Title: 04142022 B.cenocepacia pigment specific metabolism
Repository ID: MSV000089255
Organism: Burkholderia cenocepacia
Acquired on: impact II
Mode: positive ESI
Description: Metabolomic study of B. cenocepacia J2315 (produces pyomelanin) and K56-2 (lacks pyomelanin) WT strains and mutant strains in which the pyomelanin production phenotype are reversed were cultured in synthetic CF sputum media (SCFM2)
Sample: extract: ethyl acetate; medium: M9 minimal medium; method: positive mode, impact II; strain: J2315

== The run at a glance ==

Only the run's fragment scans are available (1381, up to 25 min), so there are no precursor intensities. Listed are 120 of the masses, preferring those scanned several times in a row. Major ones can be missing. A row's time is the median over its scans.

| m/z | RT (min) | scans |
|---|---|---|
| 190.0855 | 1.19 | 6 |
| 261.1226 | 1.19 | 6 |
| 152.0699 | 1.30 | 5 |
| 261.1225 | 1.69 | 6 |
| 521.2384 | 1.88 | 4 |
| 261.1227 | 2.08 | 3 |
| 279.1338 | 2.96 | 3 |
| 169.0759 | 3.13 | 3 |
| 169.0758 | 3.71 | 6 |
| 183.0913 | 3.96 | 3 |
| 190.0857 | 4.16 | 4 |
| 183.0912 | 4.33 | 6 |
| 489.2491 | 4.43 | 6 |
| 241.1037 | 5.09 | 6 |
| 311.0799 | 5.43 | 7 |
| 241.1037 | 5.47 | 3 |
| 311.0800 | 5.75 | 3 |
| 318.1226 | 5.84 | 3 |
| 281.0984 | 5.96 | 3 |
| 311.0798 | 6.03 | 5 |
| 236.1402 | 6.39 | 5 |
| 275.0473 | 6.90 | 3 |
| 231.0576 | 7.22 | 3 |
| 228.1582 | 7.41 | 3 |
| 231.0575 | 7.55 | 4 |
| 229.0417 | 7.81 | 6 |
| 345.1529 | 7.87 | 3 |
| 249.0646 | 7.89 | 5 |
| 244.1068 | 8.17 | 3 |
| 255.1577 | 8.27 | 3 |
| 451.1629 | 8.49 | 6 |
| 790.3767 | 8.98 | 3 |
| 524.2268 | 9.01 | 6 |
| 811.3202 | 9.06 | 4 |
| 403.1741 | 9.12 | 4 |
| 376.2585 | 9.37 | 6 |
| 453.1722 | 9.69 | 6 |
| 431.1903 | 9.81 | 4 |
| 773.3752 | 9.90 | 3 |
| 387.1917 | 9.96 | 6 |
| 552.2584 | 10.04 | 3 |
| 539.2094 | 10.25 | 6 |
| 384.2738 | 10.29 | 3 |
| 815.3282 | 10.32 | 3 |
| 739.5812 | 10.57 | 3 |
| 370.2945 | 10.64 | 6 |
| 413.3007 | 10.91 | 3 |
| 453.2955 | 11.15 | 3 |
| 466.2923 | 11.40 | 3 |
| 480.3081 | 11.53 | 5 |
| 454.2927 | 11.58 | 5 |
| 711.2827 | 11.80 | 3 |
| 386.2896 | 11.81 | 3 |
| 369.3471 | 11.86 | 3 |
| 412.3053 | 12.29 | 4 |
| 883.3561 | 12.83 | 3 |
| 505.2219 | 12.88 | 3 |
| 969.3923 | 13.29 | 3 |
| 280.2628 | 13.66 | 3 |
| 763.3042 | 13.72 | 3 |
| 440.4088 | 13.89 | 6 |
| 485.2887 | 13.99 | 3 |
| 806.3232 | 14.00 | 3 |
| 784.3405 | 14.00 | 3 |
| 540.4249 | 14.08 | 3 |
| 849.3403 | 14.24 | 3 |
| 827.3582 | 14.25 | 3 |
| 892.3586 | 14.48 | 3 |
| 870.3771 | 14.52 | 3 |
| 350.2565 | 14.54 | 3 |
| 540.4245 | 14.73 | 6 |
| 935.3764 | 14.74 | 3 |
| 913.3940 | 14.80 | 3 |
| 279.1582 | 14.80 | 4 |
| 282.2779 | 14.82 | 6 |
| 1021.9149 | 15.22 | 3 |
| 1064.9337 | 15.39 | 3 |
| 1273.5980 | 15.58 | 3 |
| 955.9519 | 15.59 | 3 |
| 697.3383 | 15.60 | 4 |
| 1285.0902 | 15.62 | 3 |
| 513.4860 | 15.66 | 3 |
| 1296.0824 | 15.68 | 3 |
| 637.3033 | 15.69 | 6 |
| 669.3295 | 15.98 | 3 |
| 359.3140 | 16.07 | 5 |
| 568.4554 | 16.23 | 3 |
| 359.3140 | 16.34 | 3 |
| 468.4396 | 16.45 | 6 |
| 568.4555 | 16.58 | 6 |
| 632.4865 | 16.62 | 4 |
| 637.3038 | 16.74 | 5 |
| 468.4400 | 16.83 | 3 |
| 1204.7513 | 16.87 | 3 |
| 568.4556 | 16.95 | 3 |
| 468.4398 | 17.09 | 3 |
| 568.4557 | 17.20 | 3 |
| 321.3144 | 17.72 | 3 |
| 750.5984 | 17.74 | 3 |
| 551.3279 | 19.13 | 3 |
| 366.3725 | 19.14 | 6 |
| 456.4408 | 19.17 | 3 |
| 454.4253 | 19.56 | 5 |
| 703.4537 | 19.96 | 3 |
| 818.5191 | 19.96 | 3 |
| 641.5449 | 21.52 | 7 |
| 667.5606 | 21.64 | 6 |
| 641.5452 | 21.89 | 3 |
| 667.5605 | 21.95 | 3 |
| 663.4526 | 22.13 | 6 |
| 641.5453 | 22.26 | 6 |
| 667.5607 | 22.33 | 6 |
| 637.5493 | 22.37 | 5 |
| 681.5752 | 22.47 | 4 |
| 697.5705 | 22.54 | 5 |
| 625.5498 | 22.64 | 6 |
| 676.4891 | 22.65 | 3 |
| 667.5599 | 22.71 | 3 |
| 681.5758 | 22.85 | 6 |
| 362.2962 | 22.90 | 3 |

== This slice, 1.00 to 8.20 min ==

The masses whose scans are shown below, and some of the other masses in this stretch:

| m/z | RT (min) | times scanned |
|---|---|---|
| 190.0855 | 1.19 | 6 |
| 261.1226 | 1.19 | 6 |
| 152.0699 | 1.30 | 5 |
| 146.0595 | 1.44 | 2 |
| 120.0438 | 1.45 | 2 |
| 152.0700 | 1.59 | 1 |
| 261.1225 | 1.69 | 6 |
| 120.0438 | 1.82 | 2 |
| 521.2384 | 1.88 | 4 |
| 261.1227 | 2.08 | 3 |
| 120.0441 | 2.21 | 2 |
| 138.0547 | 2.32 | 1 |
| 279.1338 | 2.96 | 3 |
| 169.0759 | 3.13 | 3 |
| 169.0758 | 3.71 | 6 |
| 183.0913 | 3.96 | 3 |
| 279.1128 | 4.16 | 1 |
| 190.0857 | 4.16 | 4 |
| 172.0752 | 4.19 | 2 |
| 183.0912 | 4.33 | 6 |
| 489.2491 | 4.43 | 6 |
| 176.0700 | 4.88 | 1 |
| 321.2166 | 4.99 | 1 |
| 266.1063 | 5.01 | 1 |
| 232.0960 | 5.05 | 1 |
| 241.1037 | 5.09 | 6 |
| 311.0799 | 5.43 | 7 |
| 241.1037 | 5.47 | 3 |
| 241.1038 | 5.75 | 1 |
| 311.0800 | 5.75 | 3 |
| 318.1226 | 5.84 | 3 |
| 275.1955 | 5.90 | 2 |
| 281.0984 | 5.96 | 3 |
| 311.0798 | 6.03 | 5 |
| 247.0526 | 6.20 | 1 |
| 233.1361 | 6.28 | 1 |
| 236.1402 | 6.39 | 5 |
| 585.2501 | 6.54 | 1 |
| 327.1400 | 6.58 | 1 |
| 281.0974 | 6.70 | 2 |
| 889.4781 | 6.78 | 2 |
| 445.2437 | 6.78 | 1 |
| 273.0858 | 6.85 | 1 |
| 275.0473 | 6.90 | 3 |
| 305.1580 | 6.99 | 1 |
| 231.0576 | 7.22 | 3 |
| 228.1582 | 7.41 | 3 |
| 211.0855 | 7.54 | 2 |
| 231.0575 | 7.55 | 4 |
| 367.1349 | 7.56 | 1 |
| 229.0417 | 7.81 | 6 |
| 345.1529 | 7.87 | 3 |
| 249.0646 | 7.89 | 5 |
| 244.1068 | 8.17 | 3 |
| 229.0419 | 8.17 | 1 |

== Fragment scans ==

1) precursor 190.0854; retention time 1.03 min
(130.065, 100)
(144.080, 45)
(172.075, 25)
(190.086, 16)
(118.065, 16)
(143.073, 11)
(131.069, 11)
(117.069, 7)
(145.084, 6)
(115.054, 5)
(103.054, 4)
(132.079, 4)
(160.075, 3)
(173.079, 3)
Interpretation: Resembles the [M+H]+ spectrum of Indolelactic acid (O=C(O)C(O)Cc1c[nH]c2ccccc12, m/z 206.0812); the precursor differs by -O. Likely C11H11NO2, observed as [M+H]+. Reads as one oxygen fewer (a deoxy form). The formula is firmer than the structure.
Assigned peaks:
- 190.086: C11H12NO2+ (precursor)
- 172.075: C11H10NO+ (loss of H2O)
- 160.075: C10H10NO+ (loss of CH2O)
- 144.080: C10H10N+ (loss of CH2O2)
- 130.065: C9H8N+ (loss of C2H4O2)
- 118.065: C8H8N+ (loss of C3H4O2)
- 117.069: C9H9+ (loss of C2H3NO2)
- 115.054: C9H7+ (loss of C2H5NO2)
- 103.054: C8H7+ (loss of C3H5NO2)

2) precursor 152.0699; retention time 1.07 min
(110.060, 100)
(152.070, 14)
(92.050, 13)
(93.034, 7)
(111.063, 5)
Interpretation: C8H10NO2+; most likely C8H9NO2 as [M+H]+. No structure assigned. Estimated probability 0.97.
Chance of each structure for C8H9NO2 [M+H]+:
- Acetaminophen, CC(=O)Nc1ccc(O)cc1 (0.43)
- 2-Acetamidophenol, CC(=O)Nc1ccccc1O (0.18)
- none of these (0.39)
Assigned peaks:
- 152.070: C8H10NO2+ (precursor)
- 110.060: C6H8NO+ (loss of C2H2O)
- 93.034: C6H5O+ (loss of C2H5NO)
- 92.050: C6H6N+ (loss of C2H4O2)

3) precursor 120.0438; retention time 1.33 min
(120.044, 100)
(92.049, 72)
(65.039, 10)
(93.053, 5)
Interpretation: [M+H-H2O]+ of C7H7NO2: 2-Aminobenzoic acid, Nc1ccccc1C(=O)O. Estimated probability 0.94.
Chance of each structure for C7H7NO2 [M+H-H2O]+:
- 2-Aminobenzoic acid, Nc1ccccc1C(=O)O (0.94)
- none of these (0.06)
Assigned peaks:
- 120.044: C7H6NO+ (precursor)
- 92.049: C6H6N+ (loss of CO)
- 65.039: C5H5+ (loss of C2HNO)

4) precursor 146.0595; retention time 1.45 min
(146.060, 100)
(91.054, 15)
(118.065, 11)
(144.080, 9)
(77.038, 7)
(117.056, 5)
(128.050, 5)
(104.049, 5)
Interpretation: The ion is C9H8NO+. Estimated probability 1.00. Likely class: Indoles and derivatives.
Assigned peaks:
- 146.060: C9H8NO+ (precursor)
- 128.050: C9H6N+ (loss of H2O)
- 118.065: C8H8N+ (loss of CO)
- 104.049: C7H6N+ (loss of C2H2O)
- 91.054: C7H7+ (loss of C2HNO)
- 77.038: C6H5+ (loss of C3H3NO)

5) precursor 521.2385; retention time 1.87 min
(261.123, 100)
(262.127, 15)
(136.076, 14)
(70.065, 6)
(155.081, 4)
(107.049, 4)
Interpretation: The ion is C28H33N4O6+. Estimated probability 1.00. Likely class: Carboxylic acids and derivatives.
Assigned peaks:
- 261.123: C14H17N2O3+
- 155.081: C7H11N2O2+
- 136.076: C8H10NO+
- 70.065: C4H8N+

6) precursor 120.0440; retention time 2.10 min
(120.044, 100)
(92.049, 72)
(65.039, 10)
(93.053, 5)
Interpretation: [M+H-H2O]+ of C7H7NO2: 2-Aminobenzoic acid, Nc1ccccc1C(=O)O. Estimated probability 0.94.
Chance of each structure for C7H7NO2 [M+H-H2O]+:
- 2-Aminobenzoic acid, Nc1ccccc1C(=O)O (0.94)
- none of these (0.06)
Assigned peaks:
- 120.044: C7H6NO+ (precursor)
- 92.049: C6H6N+ (loss of CO)
- 65.039: C5H5+ (loss of C2HNO)

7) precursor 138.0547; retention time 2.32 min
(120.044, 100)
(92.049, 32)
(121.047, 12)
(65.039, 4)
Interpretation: The ion is C7H8NO2+. Estimated probability 1.00.
Assigned peaks:
- 120.044: C7H6NO+ (loss of H2O)
- 92.049: C6H6N+ (loss of CH2O2)

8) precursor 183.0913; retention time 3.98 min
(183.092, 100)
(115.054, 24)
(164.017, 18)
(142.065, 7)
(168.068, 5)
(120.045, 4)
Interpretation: [M+H]+ of C12H10N2; best candidate, uncertain: Harman, Cc1nccc2c1[nH]c1ccccc12. Estimated probability 0.64.
Chance of each structure for C12H10N2 [M+H]+:
- Harman, Cc1nccc2c1[nH]c1ccccc12 (0.64)
- Marinoquinoline A, Cc1nc2ccccc2c2cc[nH]c12 (0.10)
- none of these (0.26)
Assigned peaks:
- 183.092: C12H11N2+ (precursor)
- 142.065: C10H8N+ (loss of C2H3N)
- 115.054: C9H7+ (loss of C3H4N2)

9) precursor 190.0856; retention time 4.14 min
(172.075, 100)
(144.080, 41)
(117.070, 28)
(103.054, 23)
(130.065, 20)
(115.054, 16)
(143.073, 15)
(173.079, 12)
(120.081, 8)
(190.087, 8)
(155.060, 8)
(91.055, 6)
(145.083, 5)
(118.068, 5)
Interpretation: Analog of Dereplicator Identification - Pediculine (CC1C=C(CO)c2ccncc21); mass difference +27.9949, +CO. Ion C11H12NO2+, neutral C11H11NO2. Treat the relationship as a lead only.
Assigned peaks:
- 190.087: C11H12NO2+ (precursor)
- 172.075: C11H10NO+ (loss of H2O)
- 144.080: C10H10N+ (loss of CH2O2)
- 130.065: C9H8N+ (loss of C2H4O2)
- 120.081: C8H10N+ (loss of C3H2O2)
- 117.070: C9H9+ (loss of C2H3NO2)
- 115.054: C9H7+ (loss of C2H5NO2)
- 103.054: C8H7+ (loss of C3H5NO2)
- 91.055: C7H7+ (loss of C4H5NO2)

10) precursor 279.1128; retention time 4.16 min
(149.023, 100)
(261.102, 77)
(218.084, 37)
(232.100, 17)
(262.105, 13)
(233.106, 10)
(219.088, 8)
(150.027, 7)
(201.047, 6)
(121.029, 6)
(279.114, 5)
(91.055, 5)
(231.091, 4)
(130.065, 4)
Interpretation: Neutral losses: H2O to 261.102, CH2O2 to 233.106. Small ions: 91.055 C7H7+. Tentative formulas, best first: C14H16FN2O3+ 0.12.

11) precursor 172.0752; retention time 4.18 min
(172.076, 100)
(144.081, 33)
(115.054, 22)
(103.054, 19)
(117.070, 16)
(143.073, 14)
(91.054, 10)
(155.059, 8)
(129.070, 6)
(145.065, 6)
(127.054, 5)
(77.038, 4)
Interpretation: The ion is C11H10NO+. Estimated probability 1.00.
Assigned peaks:
- 172.076: C11H10NO+ (precursor)
- 145.065: C10H9O+ (loss of HCN)
- 144.081: C10H10N+ (loss of CO)
- 129.070: C10H9+ (loss of HNCO)
- 127.054: C10H7+ (loss of CH3NO)
- 117.070: C9H9+ (loss of C2HNO)
- 115.054: C9H7+ (loss of C2H3NO)
- 103.054: C8H7+ (loss of C3H3NO)
- 91.054: C7H7+ (loss of C4H3NO)
- 77.038: C6H5+ (loss of C5H5NO)

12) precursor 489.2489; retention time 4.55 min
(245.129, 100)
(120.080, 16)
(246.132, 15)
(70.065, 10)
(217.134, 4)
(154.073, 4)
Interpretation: The ion is C28H33N4O4+. Estimated probability 1.00. Likely class: Carboxylic acids and derivatives.
Assigned peaks:
- 245.129: C14H17N2O2+
- 217.134: C13H17N2O+
- 120.080: C8H10N+
- 70.065: C4H8N+

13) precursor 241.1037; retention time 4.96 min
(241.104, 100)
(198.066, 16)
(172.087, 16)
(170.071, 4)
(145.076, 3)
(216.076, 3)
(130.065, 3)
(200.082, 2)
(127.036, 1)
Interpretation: Small ions: 145.076 C9H9N2+, 130.065 C9H8N+. Possible markers: 130.065 (indole methylene).

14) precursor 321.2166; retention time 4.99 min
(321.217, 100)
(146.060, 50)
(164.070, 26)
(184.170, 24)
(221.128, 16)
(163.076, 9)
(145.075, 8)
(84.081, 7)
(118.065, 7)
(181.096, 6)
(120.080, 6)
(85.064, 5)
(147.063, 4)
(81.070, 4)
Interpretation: Tentative formulas, best first: C18H29N2O3+ 0.83. Top candidate: [M+H]+ of C18H28N2O3. Under C18H29N2O3+: fragment formulas: 221.128 C12H17N2O2+, 184.170 C11H22NO+, 181.096 C9H13N2O2+, 164.070 C9H10NO2+, 146.060 C9H8NO+, 145.075 C9H9N2+, 120.080 C8H10N+, 118.065 C8H8N+, 85.064 C5H9O+, 84.081 C5H10N+, 81.070 C6H9+.

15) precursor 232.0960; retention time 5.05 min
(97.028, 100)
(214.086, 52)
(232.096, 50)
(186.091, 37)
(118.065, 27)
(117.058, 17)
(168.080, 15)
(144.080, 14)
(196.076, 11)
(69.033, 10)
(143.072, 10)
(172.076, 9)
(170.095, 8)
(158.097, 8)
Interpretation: C13H14NO3+; most likely C13H13NO3 as [M+H]+. No structure assigned. Estimated probability 0.94.
Assigned peaks:
- 232.096: C13H14NO3+ (precursor)
- 214.086: C13H12NO2+ (loss of H2O)
- 196.076: C13H10NO+ (loss of 2 H2O)
- 186.091: C12H12NO+ (loss of CH2O2)
- 172.076: C11H10NO+ (loss of C2H4O2)
- 170.095: C12H12N+ (loss of CH2O3)
- 168.080: C12H10N+ (loss of CH2O2 + H2O)
- 158.097: C11H12N+ (loss of C2H2O3)
- 144.080: C10H10N+ (loss of C3H4O3)
- 118.065: C8H8N+
- 97.028: C5H5O2+
- 69.033: C4H5O+

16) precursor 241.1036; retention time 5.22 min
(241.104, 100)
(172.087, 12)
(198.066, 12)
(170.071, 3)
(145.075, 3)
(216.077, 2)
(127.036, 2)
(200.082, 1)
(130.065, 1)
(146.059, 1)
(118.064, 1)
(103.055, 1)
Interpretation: Small ions: 145.075 C9H9N2+, 103.055 C8H7+.

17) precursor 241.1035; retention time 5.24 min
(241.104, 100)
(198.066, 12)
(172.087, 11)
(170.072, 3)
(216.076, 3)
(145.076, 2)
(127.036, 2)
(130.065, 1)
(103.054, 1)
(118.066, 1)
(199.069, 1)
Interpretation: Small ions: 103.054 C8H7+.

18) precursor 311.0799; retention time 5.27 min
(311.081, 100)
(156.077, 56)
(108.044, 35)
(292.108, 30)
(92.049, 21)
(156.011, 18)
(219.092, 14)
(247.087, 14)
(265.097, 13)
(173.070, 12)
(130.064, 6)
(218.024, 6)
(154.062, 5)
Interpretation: [M+H]+ of C12H14N4O4S, probably Sulfadimethoxine, COc1cc(NS(=O)(=O)c2ccc(N)cc2)nc(OC)n1. Estimated probability 0.81. Likely class: Benzene and substituted derivatives.
Chance of each structure for C12H14N4O4S [M+H]+:
- Sulfadimethoxine, COc1cc(NS(=O)(=O)c2ccc(N)cc2)nc(OC)n1 (0.81)
- sulphamoprine, COc1cc(OC)nc(NS(=O)(=O)c2ccc(N)cc2)n1 (0.09)
- Sulfadoxine, COc1ncnc(NS(=O)(=O)c2ccc(N)cc2)c1OC (0.05)
- none of these (0.05)
Assigned peaks:
- 311.081: C12H15N4O4S+ (precursor)
- 218.024: C6H8N3O4S+ (loss of C6H7N)
- 173.070: C10H9N2O+
- 156.077: C6H10N3O2+
- 156.011: C6H6NO2S+
- 154.062: C6H8N3O2+
- 130.064: C9H8N+
- 108.044: C6H6NO+
- 92.049: C6H6N+

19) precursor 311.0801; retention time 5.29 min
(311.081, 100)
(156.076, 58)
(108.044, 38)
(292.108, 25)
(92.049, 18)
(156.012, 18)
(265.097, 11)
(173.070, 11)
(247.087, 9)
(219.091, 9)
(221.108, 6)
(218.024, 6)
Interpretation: [M+H]+ of C12H14N4O4S, probably Sulfadimethoxine, COc1cc(NS(=O)(=O)c2ccc(N)cc2)nc(OC)n1. Estimated probability 0.84. Likely class: Benzene and substituted derivatives.
Chance of each structure for C12H14N4O4S [M+H]+:
- Sulfadimethoxine, COc1cc(NS(=O)(=O)c2ccc(N)cc2)nc(OC)n1 (0.84)
- sulphamoprine, COc1cc(OC)nc(NS(=O)(=O)c2ccc(N)cc2)n1 (0.07)
- Sulfadoxine, COc1ncnc(NS(=O)(=O)c2ccc(N)cc2)c1OC (0.04)
- none of these (0.05)
Assigned peaks:
- 311.081: C12H15N4O4S+ (precursor)
- 218.024: C6H8N3O4S+ (loss of C6H7N)
- 173.070: C10H9N2O+
- 156.076: C6H10N3O2+
- 156.012: C6H6NO2S+
- 108.044: C6H6NO+
- 92.049: C6H6N+

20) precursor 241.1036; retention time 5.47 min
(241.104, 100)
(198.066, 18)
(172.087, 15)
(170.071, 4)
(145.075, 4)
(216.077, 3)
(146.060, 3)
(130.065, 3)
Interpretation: Small ions: 145.075 C9H9N2+.

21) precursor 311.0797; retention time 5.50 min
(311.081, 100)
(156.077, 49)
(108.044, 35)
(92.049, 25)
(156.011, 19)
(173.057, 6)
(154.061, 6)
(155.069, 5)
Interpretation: [M+H]+ of C12H14N4O4S, probably Sulfadimethoxine, COc1cc(NS(=O)(=O)c2ccc(N)cc2)nc(OC)n1. Estimated probability 0.77. Likely class: Benzene and substituted derivatives.
Chance of each structure for C12H14N4O4S [M+H]+:
- Sulfadimethoxine, COc1cc(NS(=O)(=O)c2ccc(N)cc2)nc(OC)n1 (0.77)
- sulphamoprine, COc1cc(OC)nc(NS(=O)(=O)c2ccc(N)cc2)n1 (0.09)
- Sulfadoxine, COc1ncnc(NS(=O)(=O)c2ccc(N)cc2)c1OC (0.05)
- none of these (0.09)
Assigned peaks:
- 311.081: C12H15N4O4S+ (precursor)
- 156.077: C6H10N3O2+
- 156.011: C6H6NO2S+
- 155.069: C8H11O3+
- 154.061: C6H8N3O2+
- 108.044: C6H6NO+
- 92.049: C6H6N+

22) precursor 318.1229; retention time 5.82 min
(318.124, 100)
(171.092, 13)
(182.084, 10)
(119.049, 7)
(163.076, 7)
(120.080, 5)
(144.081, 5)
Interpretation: Best ion formula, uncertain: C19H16N3O2+. Estimated probability 0.75.
Assigned peaks:
- 318.124: C19H16N3O2+ (precursor)
- 171.092: C11H11N2+
- 163.076: C10H11O2+
- 144.081: C10H10N+
- 120.080: C8H10N+
- 119.049: C8H7O+

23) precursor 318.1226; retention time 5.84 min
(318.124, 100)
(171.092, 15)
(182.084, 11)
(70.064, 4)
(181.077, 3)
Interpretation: Best ion formula, uncertain: C19H16N3O2+. A better scan would help confirm this. Estimated probability 0.81.
Assigned peaks:
- 318.124: C19H16N3O2+ (precursor)
- 171.092: C11H11N2+
- 70.064: C4H8N+

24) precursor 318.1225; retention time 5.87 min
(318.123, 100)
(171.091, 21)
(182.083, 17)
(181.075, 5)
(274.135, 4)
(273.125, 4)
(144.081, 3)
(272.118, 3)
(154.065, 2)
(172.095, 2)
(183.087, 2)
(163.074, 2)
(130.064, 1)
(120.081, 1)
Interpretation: The ion is C19H16N3O2+. Estimated probability 0.95.
Assigned peaks:
- 318.123: C19H16N3O2+ (precursor)
- 274.135: C18H16N3+ (loss of CO2)
- 272.118: C18H14N3+ (loss of CH2O2)
- 181.075: C12H9N2+
- 171.091: C11H11N2+
- 163.074: C10H11O2+
- 154.065: C11H8N+
- 144.081: C10H10N+
- 130.064: C9H8N+
- 120.081: C8H10N+

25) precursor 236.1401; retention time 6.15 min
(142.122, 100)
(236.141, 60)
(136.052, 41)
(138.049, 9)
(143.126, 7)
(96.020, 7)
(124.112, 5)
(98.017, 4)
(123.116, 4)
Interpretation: Tentative formulas, best first: C12H18N3O2+ 0.09.

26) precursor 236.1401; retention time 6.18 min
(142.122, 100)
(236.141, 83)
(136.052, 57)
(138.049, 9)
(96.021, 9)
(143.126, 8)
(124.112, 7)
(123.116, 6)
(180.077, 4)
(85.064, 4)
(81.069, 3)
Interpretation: Small ions: 124.112 C8H14N+, 123.116 C9H15+. Tentative formulas, best first: C12H18N3O2+ 0.16.

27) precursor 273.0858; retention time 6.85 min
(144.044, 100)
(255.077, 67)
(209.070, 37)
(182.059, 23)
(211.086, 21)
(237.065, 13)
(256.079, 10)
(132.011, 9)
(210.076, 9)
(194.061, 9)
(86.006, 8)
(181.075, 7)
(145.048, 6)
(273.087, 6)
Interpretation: C14H13N2O4+; most likely C14H12N2O4 as [M+H]+. No structure assigned. Estimated probability 0.97.
Chance of each structure for C14H12N2O4 [M+H]+:
- Nc1ccc(-c2ccc(N)c(C(=O)O)c2)cc1C(=O)O (0.15)
- O=C(O)CC(O)c1ncc(-c2c[nH]c3ccccc23)o1 (in silico) (0.04)
- 1,4,10,10a-tetrahydrophenazine-1,6-dicarboxylic acid, O=C(O)c1cccc2c1N=C1CC=CC(C(=O)O)C1N2 (0.03)
- none of these (0.78)
Assigned peaks:
- 273.087: C14H13N2O4+ (precursor)
- 255.077: C14H11N2O3+ (loss of H2O)
- 237.065: C14H9N2O2+ (loss of 2 H2O)
- 211.086: C13H11N2O+ (loss of CH2O3)
- 209.070: C13H9N2O+ (loss of CH2O2 + H2O)
- 194.061: C13H8NO+ (loss of CH5NO3)
- 182.059: C12H8NO+ (loss of C2H5NO3)
- 181.075: C12H9N2+ (loss of C2H4O4)
- 144.044: C9H6NO+

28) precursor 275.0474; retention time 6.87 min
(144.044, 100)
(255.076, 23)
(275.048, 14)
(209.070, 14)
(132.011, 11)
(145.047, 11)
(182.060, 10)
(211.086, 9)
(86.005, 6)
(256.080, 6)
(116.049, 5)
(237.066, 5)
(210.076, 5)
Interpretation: C13H11N2O3S+; most likely C13H10N2O3S as [M+H]+. No structure assigned. Estimated probability 0.93.
Chance of each structure for C13H10N2O3S [M+H]+:
- Indolokine A4, O=C(C1=NC(C(=O)O)CS1)c1c[nH]c2ccccc12 (0.49)
- none of these (0.51)
Assigned peaks:
- 275.048: C13H11N2O3S+ (precursor)
- 211.086: C13H11N2O+ (loss of O2S)
- 209.070: C13H9N2O+ (loss of H2O2S)
- 182.060: C12H8NO+ (loss of CH3NO2S)
- 144.044: C9H6NO+
- 132.011: C4H6NO2S+
- 116.049: C8H6N+
- 86.005: C3H4NS+

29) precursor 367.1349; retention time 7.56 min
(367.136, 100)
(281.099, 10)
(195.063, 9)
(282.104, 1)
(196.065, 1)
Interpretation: The ion is C16H24NaO8+. Estimated probability 0.97.
Assigned peaks:
- 367.136: C16H24NaO8+ (precursor)
- 195.063: C8H12NaO4+

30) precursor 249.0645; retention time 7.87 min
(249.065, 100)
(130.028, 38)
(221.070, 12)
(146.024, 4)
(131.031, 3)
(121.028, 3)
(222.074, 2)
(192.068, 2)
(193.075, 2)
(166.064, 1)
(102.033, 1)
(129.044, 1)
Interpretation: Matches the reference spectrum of Tryptanthrin. Formula C15H8N2O2, ion [M+H]+, structure O=C1c2ccccc2-n2c1nc1ccccc1c2=O.
Assigned peaks:
- 249.065: C15H9N2O2+ (precursor)
- 221.070: C14H9N2O+ (loss of CO)
- 193.075: C13H9N2+ (loss of C2O2)
- 166.064: C12H8N+ (loss of C3HNO2)
- 121.028: C7H5O2+

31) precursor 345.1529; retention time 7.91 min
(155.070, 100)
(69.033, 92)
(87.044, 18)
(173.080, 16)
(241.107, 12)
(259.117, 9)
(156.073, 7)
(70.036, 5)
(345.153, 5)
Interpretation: The ion is C16H25O8+. Estimated probability 0.97.
Assigned peaks:
- 345.153: C16H25O8+ (precursor)
- 259.117: C12H19O6+ (loss of C4H6O2)
- 241.107: C12H17O5+
- 173.080: C8H13O4+
- 155.070: C8H11O3+
- 87.044: C4H7O2+
- 69.033: C4H5O+

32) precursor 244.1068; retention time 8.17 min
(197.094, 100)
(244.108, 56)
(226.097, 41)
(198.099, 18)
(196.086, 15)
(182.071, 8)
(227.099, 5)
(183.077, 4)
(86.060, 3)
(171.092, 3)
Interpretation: C13H14N3O2+; most likely C13H13N3O2 as [M+H]+. No structure assigned. Estimated probability 0.79.
Assigned peaks:
- 244.108: C13H14N3O2+ (precursor)
- 226.097: C13H12N3O+ (loss of H2O)
- 196.086: C12H10N3+ (loss of CH4O2)
- 182.071: C11H8N3+ (loss of C2H6O2)

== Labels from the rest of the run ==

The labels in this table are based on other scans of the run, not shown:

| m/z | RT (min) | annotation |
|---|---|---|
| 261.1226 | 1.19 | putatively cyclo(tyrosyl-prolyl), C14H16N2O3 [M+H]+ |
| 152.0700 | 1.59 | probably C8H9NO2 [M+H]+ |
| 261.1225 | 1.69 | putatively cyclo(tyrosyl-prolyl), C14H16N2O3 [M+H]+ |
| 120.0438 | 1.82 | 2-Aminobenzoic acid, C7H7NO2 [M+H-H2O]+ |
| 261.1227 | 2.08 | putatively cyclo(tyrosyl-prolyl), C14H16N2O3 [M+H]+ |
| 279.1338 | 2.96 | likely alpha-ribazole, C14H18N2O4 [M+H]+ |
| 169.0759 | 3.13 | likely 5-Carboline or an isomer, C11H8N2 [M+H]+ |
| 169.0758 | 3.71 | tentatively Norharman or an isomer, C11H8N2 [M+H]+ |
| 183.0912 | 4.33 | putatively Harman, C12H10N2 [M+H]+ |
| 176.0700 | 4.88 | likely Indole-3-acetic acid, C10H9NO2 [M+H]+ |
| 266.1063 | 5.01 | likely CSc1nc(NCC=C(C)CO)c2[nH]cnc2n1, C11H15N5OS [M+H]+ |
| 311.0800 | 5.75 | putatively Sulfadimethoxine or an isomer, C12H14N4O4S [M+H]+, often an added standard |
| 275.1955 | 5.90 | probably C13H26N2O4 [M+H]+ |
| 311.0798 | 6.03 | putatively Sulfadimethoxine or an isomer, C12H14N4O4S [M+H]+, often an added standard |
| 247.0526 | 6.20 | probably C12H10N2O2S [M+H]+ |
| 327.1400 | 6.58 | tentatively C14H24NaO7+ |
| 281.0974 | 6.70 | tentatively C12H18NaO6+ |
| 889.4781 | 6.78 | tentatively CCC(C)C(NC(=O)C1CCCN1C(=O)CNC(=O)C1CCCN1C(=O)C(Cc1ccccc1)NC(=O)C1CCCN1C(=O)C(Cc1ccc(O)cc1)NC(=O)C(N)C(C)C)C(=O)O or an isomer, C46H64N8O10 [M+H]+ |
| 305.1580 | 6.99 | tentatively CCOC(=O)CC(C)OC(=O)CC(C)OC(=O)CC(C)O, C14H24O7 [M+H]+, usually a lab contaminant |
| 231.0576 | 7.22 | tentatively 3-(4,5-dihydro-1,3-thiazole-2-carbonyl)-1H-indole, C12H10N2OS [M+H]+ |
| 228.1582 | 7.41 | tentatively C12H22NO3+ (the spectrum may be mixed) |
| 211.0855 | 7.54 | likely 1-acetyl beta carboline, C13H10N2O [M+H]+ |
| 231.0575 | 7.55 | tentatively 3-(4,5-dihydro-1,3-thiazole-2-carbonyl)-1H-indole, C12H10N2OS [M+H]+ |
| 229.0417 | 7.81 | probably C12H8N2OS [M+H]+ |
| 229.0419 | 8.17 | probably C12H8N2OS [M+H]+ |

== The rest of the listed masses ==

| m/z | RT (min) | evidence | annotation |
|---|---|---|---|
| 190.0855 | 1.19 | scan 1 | probably C11H11NO2 [M+H]+ |
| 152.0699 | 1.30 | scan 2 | probably C8H9NO2 [M+H]+ |
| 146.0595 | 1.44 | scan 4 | C9H8NO+ |
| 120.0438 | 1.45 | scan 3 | 2-Aminobenzoic acid, C7H7NO2 [M+H-H2O]+ |
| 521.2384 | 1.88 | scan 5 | C28H33N4O6+ |
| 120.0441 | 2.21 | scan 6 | 2-Aminobenzoic acid, C7H7NO2 [M+H-H2O]+ |
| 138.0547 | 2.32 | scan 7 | C7H8NO2+ |
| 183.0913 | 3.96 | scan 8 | tentatively Harman, C12H10N2 [M+H]+ |
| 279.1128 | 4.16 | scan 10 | unknown |
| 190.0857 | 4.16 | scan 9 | C11H12NO2+ |
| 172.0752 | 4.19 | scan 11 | C11H10NO+ |
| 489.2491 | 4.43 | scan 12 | C28H33N4O4+ |
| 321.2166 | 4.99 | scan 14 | unknown |
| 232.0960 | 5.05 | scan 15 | probably C13H13NO3 [M+H]+ |
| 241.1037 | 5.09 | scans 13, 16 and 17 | unknown |
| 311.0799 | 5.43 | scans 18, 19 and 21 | likely Sulfadimethoxine, C12H14N4O4S [M+H]+, often an added standard |
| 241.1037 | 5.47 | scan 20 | unknown |
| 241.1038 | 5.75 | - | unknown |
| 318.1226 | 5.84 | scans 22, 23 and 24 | tentatively C19H16N3O2+ |
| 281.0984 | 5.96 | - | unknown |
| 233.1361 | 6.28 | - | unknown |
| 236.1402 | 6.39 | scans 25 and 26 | unknown |
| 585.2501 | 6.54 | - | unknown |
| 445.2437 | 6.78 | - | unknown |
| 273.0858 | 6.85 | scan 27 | probably C14H12N2O4 [M+H]+ |
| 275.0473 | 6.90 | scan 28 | probably C13H10N2O3S [M+H]+ |
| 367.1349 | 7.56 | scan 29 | C16H24NaO8+ |
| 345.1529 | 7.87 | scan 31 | C16H25O8+ |
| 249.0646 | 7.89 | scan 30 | putatively Tryptanthrin, C15H8N2O2 [M+H]+ |
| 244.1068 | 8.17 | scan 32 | probably C13H13N3O2 [M+H]+ |